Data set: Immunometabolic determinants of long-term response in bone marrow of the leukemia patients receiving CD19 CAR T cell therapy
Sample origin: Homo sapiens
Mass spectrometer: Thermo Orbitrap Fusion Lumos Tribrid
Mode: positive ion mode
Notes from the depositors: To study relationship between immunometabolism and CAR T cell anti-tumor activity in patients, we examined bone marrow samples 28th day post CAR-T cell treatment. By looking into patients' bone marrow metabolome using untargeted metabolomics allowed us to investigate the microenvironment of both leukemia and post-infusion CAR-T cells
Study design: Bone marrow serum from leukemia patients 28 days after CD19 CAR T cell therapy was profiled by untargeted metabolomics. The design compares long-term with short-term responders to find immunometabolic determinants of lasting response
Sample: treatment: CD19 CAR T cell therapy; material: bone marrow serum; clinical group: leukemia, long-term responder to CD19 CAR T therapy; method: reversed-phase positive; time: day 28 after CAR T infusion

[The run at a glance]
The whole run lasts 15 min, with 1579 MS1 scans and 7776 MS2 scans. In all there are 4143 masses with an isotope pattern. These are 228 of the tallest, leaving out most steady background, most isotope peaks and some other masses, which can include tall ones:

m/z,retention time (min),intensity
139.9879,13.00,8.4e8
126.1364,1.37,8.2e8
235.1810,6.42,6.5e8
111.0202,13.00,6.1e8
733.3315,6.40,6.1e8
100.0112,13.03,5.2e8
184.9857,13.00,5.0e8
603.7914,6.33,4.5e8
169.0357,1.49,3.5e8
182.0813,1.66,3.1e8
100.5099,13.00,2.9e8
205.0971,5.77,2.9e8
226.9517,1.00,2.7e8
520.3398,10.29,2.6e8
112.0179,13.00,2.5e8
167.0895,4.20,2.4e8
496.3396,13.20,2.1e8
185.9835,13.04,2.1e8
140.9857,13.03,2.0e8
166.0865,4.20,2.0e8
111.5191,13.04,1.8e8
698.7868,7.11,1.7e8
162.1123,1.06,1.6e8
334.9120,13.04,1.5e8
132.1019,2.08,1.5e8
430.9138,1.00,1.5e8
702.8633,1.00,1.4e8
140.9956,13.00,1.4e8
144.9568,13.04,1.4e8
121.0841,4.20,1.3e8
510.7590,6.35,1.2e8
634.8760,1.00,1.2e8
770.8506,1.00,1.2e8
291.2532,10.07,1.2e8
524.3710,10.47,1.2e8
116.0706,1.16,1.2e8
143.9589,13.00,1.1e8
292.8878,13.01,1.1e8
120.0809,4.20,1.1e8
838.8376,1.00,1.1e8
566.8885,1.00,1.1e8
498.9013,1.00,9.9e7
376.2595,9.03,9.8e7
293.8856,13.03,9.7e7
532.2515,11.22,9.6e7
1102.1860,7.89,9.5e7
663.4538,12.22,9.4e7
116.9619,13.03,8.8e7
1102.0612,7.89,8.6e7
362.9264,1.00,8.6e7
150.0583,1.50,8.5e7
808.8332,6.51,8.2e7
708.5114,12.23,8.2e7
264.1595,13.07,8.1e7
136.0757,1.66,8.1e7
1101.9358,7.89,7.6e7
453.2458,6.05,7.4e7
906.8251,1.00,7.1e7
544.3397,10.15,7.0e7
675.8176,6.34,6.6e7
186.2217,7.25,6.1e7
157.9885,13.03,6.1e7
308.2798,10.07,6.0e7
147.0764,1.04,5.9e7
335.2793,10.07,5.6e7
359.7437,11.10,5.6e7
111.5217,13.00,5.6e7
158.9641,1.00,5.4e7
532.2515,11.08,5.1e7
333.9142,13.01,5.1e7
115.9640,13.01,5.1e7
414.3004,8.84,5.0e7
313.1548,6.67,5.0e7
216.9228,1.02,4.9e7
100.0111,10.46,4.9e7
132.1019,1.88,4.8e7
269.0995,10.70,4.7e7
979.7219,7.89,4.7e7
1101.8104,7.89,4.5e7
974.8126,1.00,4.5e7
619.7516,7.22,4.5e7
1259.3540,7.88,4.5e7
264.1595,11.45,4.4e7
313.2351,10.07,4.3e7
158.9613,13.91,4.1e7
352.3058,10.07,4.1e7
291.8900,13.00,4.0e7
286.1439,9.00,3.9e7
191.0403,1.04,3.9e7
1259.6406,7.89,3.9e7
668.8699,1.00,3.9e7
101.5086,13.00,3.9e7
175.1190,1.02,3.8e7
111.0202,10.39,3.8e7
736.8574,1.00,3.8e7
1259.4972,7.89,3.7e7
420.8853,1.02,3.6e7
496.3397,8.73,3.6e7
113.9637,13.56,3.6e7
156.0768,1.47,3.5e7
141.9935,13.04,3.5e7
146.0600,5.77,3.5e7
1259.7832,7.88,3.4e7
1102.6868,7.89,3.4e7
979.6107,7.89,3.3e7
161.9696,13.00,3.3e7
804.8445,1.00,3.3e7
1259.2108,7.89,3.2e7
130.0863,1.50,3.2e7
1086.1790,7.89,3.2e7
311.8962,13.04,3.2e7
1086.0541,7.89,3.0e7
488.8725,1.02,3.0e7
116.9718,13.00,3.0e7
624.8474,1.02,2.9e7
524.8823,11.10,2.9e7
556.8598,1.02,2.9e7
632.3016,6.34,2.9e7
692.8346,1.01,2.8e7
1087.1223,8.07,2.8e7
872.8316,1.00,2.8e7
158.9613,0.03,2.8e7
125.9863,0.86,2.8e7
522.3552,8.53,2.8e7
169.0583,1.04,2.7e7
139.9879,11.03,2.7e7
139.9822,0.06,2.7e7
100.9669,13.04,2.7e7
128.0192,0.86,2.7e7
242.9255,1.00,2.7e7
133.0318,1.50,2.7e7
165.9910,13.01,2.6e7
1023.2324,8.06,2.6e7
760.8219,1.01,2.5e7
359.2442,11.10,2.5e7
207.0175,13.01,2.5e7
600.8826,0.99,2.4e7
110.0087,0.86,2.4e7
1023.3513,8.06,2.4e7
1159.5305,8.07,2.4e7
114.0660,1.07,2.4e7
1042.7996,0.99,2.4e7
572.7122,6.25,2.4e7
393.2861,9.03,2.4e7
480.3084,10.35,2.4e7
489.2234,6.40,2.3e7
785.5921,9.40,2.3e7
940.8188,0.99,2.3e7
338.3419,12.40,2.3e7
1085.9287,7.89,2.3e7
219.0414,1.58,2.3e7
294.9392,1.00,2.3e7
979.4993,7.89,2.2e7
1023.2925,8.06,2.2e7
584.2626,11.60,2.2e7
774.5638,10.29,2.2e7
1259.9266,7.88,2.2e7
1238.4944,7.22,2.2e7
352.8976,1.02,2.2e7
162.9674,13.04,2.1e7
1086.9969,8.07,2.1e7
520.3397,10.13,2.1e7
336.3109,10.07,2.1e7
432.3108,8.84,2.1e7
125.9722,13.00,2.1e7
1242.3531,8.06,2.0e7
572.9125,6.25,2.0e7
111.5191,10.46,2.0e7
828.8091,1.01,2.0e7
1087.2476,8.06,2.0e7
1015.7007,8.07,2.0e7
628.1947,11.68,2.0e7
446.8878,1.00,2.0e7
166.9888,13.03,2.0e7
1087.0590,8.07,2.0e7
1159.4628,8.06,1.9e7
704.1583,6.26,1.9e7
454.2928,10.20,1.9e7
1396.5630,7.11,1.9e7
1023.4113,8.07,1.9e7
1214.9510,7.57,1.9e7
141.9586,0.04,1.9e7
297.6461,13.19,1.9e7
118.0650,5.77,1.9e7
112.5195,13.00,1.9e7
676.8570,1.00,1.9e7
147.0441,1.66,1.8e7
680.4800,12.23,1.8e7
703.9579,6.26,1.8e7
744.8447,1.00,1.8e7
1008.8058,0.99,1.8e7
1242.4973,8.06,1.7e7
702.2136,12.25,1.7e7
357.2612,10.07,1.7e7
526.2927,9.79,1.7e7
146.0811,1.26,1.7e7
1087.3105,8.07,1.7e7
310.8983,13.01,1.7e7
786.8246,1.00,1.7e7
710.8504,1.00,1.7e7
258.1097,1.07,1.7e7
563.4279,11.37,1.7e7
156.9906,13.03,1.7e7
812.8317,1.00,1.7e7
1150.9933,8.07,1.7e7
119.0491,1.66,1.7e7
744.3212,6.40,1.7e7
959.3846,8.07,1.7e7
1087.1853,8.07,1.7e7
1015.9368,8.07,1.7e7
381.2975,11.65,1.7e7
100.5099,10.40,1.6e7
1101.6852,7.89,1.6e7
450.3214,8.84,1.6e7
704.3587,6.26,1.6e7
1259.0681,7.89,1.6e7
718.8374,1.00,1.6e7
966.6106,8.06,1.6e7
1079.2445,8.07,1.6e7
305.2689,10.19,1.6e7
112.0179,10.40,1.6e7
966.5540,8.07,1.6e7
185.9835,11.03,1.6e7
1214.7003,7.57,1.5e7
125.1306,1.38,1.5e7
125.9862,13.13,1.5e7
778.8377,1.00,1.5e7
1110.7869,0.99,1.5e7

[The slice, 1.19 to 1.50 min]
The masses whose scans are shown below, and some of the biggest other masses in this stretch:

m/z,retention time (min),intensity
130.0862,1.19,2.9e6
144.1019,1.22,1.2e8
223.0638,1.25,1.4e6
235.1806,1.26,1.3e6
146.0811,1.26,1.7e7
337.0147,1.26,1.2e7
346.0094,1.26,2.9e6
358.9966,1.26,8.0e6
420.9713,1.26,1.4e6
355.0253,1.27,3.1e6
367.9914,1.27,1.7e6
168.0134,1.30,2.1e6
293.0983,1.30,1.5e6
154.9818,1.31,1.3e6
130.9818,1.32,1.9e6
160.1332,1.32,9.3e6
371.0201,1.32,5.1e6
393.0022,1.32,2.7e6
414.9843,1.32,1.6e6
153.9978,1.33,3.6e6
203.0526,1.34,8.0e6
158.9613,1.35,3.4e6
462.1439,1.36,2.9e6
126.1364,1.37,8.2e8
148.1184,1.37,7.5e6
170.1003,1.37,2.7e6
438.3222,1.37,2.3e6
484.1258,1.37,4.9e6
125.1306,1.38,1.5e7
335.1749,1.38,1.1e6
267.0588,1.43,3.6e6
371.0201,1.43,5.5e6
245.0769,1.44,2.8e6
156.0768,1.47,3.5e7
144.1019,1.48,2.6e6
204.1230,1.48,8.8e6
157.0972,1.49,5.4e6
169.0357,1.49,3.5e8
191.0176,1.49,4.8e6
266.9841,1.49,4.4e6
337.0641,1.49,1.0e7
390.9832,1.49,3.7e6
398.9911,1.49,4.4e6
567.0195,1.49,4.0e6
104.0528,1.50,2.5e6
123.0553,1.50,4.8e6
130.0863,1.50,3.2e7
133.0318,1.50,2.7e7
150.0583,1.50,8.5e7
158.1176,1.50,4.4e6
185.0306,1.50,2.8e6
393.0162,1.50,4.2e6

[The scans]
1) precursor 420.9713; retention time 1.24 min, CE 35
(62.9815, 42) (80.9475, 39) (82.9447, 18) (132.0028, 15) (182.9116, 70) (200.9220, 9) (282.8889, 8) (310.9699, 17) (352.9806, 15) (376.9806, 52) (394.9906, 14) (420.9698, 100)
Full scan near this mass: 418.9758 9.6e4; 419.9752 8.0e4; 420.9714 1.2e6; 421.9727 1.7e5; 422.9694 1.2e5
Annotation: Likely inorganic or metal-containing ion. Estimated probability 0.65.

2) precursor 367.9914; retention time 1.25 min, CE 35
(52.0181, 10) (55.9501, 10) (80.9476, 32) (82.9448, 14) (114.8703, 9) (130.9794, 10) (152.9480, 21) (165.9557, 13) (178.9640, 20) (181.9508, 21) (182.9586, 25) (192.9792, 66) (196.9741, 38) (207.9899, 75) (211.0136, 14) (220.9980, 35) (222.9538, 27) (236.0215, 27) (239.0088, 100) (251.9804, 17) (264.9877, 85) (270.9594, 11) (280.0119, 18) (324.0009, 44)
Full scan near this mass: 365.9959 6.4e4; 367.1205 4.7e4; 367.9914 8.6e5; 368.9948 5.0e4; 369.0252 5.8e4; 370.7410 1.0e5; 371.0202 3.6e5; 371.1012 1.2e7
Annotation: Probably not a sample metabolite as such: iron adduct ion, FeC9H14NO11+. Estimated probability 0.84.

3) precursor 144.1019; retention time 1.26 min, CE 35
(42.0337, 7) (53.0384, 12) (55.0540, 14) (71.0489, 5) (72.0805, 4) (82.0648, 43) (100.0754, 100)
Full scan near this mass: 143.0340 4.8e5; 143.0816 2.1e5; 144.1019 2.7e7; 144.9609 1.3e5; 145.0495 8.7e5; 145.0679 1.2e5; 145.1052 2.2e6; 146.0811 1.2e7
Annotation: Ion formula C7H14NO2+; adduct and structure open. Estimated probability 1.00.
Peak formulas, by exact mass:
- 42.0337 C2H4N+
- 53.0384 C4H5+
- 55.0540 C4H7+
- 71.0489 C4H7O+
- 72.0805 C4H10N+
- 82.0648 C5H8N+
- 100.0754 C5H10NO+

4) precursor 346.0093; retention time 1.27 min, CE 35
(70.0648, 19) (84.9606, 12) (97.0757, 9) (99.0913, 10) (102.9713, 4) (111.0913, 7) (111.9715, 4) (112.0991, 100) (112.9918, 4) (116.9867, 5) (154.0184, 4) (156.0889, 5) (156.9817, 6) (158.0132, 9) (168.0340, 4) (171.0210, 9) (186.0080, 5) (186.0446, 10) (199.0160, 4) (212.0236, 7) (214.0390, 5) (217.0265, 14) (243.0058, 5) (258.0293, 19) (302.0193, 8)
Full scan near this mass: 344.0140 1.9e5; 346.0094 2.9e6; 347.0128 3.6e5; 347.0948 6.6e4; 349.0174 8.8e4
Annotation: Likely metal adduct ion. Estimated probability 0.73.

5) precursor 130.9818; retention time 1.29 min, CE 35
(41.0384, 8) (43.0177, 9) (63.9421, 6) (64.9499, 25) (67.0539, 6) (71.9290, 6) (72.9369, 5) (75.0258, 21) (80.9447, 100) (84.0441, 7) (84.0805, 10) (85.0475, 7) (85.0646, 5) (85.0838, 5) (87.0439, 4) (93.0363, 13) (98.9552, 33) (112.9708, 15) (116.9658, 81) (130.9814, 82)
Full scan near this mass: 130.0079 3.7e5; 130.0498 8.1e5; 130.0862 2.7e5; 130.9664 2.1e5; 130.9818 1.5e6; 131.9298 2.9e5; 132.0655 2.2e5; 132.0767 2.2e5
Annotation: Losses from the precursor: H2O to 112.9708, CH4O to 98.9552.

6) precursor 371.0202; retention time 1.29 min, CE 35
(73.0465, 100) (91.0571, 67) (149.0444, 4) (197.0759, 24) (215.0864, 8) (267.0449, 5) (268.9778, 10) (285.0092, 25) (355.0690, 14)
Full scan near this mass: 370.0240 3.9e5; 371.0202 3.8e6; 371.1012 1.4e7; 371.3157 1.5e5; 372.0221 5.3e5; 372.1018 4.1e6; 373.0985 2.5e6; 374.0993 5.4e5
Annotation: Likely siloxane background ion. Estimated probability 0.95. The spectrum may be mixed.

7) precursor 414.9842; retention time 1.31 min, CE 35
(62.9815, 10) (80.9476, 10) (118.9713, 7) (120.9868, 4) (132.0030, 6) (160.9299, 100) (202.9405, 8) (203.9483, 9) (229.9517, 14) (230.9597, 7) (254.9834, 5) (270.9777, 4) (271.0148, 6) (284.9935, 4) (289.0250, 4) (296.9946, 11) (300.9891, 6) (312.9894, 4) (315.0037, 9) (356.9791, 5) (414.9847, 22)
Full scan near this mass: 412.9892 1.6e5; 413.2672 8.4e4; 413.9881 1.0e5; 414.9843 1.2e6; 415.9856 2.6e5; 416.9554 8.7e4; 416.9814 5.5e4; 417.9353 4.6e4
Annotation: Likely inorganic or metal-containing ion. Estimated probability 0.80.

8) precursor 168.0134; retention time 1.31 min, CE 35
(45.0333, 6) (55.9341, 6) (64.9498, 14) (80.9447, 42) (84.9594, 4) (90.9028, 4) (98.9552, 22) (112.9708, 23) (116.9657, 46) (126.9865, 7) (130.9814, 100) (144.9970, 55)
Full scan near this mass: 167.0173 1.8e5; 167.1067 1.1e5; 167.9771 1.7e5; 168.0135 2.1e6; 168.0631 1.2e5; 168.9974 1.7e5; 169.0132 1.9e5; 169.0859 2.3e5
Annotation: Likely inorganic or metal-containing ion. Estimated probability 0.80.

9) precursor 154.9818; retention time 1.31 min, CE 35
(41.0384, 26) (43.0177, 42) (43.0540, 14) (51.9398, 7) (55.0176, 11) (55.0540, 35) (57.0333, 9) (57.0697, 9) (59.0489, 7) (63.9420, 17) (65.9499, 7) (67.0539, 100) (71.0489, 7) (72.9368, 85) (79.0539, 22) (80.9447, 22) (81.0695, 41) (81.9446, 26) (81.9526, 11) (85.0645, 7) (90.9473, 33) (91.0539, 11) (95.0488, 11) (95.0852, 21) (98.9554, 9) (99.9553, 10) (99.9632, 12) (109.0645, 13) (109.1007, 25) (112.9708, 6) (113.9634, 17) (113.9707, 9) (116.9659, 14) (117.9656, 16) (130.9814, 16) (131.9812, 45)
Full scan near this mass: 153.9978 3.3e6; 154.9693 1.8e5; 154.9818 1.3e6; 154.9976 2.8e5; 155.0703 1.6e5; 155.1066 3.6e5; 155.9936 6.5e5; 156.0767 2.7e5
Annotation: Unassigned.

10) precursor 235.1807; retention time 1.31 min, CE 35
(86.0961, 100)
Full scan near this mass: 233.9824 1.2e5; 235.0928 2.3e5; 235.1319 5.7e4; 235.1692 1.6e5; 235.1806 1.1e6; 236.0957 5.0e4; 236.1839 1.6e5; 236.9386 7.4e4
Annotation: Ion C14H23N2O+, likely [M+H]+ of C14H22N2O; structure open. Estimated probability 0.97. Class: Benzene and substituted derivatives.
Peak formulas, by exact mass:
- 86.0961 C5H12N+

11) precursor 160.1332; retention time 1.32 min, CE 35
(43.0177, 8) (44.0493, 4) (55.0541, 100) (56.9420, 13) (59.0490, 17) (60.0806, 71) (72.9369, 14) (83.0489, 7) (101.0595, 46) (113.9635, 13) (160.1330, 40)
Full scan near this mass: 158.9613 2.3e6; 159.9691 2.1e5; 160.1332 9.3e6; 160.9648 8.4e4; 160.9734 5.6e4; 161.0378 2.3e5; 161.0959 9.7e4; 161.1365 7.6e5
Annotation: Ion formula C8H18NO2+; adduct and structure open. Estimated probability 1.00.
Peak formulas, by exact mass:
- 43.0177 C2H3O+
- 44.0493 C2H6N+
- 55.0541 C4H7+
- 59.0490 C3H7O+
- 60.0806 C3H10N+
- 83.0489 C5H7O+
- 101.0595 C5H9O2+
- 160.1330 C8H18NO2+ (precursor)

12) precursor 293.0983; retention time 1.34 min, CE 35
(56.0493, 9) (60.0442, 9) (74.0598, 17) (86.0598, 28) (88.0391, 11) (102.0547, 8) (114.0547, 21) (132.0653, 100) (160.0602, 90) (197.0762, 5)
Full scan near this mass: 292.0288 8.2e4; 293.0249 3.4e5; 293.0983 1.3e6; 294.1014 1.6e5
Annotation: C10H16N2O8, seen as [M+H]+. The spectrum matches EDTA, O=C(O)CN(CCN(CC(=O)O)CC(=O)O)CC(=O)O (MSI level 2). (Carboxylic acids and derivatives).
Peak formulas, by exact mass:
- 56.0493 C3H6N+
- 60.0442 C2H6NO+
- 74.0598 C3H8NO+
- 86.0598 C4H8NO+
- 88.0391 C3H6NO2+
- 102.0547 C4H8NO2+
- 114.0547 C5H8NO2+
- 132.0653 C5H10NO3+
- 160.0602 C6H10NO4+ (*CCN(CC(=O)O)CC(=O)O)

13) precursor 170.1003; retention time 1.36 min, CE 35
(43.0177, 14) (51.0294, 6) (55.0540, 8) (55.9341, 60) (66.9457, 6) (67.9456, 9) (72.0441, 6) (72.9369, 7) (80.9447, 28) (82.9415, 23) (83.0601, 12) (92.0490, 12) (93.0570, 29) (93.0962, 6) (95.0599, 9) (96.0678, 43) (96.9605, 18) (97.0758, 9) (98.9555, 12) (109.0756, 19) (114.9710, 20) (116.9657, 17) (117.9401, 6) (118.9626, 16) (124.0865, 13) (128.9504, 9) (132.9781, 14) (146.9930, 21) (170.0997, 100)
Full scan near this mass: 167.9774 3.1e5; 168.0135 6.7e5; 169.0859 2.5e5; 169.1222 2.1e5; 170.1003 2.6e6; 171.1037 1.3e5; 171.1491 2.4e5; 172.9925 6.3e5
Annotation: Ion formula probably C8H13N2O2+. What was isolated is the M+1 isotope of that ion.

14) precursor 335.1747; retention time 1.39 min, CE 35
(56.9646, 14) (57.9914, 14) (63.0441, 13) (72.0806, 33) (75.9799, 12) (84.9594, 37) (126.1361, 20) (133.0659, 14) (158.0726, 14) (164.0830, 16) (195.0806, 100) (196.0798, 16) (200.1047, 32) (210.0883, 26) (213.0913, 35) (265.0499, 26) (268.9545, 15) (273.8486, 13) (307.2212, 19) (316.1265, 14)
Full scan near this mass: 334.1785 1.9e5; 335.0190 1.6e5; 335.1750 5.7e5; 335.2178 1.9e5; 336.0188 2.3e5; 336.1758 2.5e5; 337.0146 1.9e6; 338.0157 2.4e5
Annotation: Low-mass fragments fit 72.0806 C4H10N+, 63.0441 C2H7O2+.

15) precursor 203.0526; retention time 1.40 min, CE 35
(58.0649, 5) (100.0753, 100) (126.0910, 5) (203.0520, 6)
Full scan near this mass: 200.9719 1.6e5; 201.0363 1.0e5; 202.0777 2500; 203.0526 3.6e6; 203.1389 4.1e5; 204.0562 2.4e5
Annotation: Ion formula probably C6H12NaO6+. Much of the strong signal is not assigned to this ion.

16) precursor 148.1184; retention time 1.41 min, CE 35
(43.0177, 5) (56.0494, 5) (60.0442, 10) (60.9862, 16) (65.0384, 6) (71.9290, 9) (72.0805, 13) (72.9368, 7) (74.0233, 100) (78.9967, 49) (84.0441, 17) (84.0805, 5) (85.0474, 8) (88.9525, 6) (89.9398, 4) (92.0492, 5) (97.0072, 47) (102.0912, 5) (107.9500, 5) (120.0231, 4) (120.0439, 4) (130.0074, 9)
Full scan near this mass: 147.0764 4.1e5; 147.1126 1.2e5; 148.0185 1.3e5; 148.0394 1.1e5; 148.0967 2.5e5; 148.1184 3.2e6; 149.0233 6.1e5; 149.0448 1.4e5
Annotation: Low-mass fragments fit 72.0805 C4H10N+.

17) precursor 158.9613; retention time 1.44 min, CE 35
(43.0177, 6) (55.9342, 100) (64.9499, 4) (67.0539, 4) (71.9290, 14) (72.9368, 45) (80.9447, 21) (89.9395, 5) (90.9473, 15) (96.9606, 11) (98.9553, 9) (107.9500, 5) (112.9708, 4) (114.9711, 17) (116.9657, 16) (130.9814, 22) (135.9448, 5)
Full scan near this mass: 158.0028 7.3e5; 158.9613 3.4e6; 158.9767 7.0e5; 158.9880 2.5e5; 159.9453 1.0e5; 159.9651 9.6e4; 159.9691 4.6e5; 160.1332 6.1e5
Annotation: Likely salt cluster ion. Estimated probability 0.80.

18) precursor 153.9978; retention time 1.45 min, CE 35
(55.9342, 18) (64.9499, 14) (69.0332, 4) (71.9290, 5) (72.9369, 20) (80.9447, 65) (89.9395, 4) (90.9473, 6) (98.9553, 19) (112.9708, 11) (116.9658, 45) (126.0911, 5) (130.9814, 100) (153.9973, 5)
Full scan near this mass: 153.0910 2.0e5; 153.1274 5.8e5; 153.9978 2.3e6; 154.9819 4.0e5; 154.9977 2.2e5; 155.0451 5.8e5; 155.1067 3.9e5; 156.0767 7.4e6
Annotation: Likely inorganic or metal-containing ion. Estimated probability 0.80.

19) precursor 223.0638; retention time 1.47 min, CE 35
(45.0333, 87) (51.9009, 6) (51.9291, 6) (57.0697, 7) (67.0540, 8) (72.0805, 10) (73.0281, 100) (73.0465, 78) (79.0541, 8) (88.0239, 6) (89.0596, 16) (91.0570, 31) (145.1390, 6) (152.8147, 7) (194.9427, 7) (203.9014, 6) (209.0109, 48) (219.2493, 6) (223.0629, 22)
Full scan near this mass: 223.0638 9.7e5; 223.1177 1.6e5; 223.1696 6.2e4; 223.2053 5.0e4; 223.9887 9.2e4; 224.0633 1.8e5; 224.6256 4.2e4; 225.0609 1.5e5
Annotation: Likely metal adduct ion. This scan alone may not settle the call. Estimated probability 0.90.

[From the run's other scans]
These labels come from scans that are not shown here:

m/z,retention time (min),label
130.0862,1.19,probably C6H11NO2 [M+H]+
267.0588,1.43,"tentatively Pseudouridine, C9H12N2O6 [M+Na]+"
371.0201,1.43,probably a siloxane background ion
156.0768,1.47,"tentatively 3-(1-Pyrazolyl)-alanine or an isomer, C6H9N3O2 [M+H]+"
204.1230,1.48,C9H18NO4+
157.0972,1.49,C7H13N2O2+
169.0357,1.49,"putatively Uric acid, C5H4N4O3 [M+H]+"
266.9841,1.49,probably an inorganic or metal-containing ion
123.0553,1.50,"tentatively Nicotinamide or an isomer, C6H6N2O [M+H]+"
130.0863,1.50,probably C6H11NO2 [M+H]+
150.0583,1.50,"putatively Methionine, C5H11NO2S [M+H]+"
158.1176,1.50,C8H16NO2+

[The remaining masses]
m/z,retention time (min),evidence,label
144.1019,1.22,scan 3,C7H14NO2+
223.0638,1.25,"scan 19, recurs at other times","probably a metal adduct ion (perhaps background, or a peak's tail)"
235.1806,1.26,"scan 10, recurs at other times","probably C14H22N2O [M+H]+ (perhaps background, or a peak's tail)"
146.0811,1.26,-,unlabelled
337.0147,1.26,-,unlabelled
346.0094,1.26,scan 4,probably a metal adduct ion
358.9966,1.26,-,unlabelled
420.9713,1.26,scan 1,probably an inorganic or metal-containing ion
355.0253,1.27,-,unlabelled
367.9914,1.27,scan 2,probably an iron adduct ion
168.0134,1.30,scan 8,probably an inorganic or metal-containing ion
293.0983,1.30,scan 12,"putatively EDTA, C10H16N2O8 [M+H]+, usually a lab contaminant"
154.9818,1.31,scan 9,unlabelled
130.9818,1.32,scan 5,unlabelled
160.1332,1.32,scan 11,C8H18NO2+
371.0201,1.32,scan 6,probably a siloxane background ion
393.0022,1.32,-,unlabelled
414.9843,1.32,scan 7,probably an inorganic or metal-containing ion
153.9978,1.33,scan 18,probably an inorganic or metal-containing ion
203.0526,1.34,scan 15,tentatively C6H12NaO6+ (the spectrum may be mixed)
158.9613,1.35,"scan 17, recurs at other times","probably a salt cluster ion (perhaps background, or a peak's tail)"
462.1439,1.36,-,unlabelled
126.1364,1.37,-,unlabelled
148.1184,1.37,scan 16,unlabelled
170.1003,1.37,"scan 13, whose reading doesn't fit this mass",unlabelled
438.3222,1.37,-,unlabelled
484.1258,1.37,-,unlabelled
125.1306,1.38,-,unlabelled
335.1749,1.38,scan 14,unlabelled
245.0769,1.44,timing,probably [M+H]+ of the molecule that gives 267.0588 (tentatively Pseudouridine)
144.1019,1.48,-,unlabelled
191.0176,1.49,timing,probably [M+Na]+ of the molecule that gives 169.0357 (putatively Uric acid)
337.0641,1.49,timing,probably [2M+H]+ of the molecule that gives 169.0357 (putatively Uric acid)
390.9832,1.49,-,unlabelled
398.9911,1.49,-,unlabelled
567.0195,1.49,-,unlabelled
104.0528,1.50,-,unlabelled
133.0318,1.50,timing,probably [M+H-NH3]+ of the molecule that gives 150.0583 (putatively Methionine)
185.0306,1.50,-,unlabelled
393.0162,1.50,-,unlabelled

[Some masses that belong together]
- At 1.43 min, 2 masses probably come from one molecule, tentatively Pseudouridine (C9H12N2O6): 267.0588 [M+Na]+ and 245.0769 [M+H]+.
- At 1.49 min, 3 masses probably come from one molecule, putatively Uric acid (C5H4N4O3): 169.0357 [M+H]+, 191.0176 [M+Na]+ and 337.0641 [2M+H]+.
- At 1.50 min, 2 masses probably come from one molecule, putatively Methionine (C5H11NO2S): 150.0583 [M+H]+ and 133.0318 [M+H-NH3]+.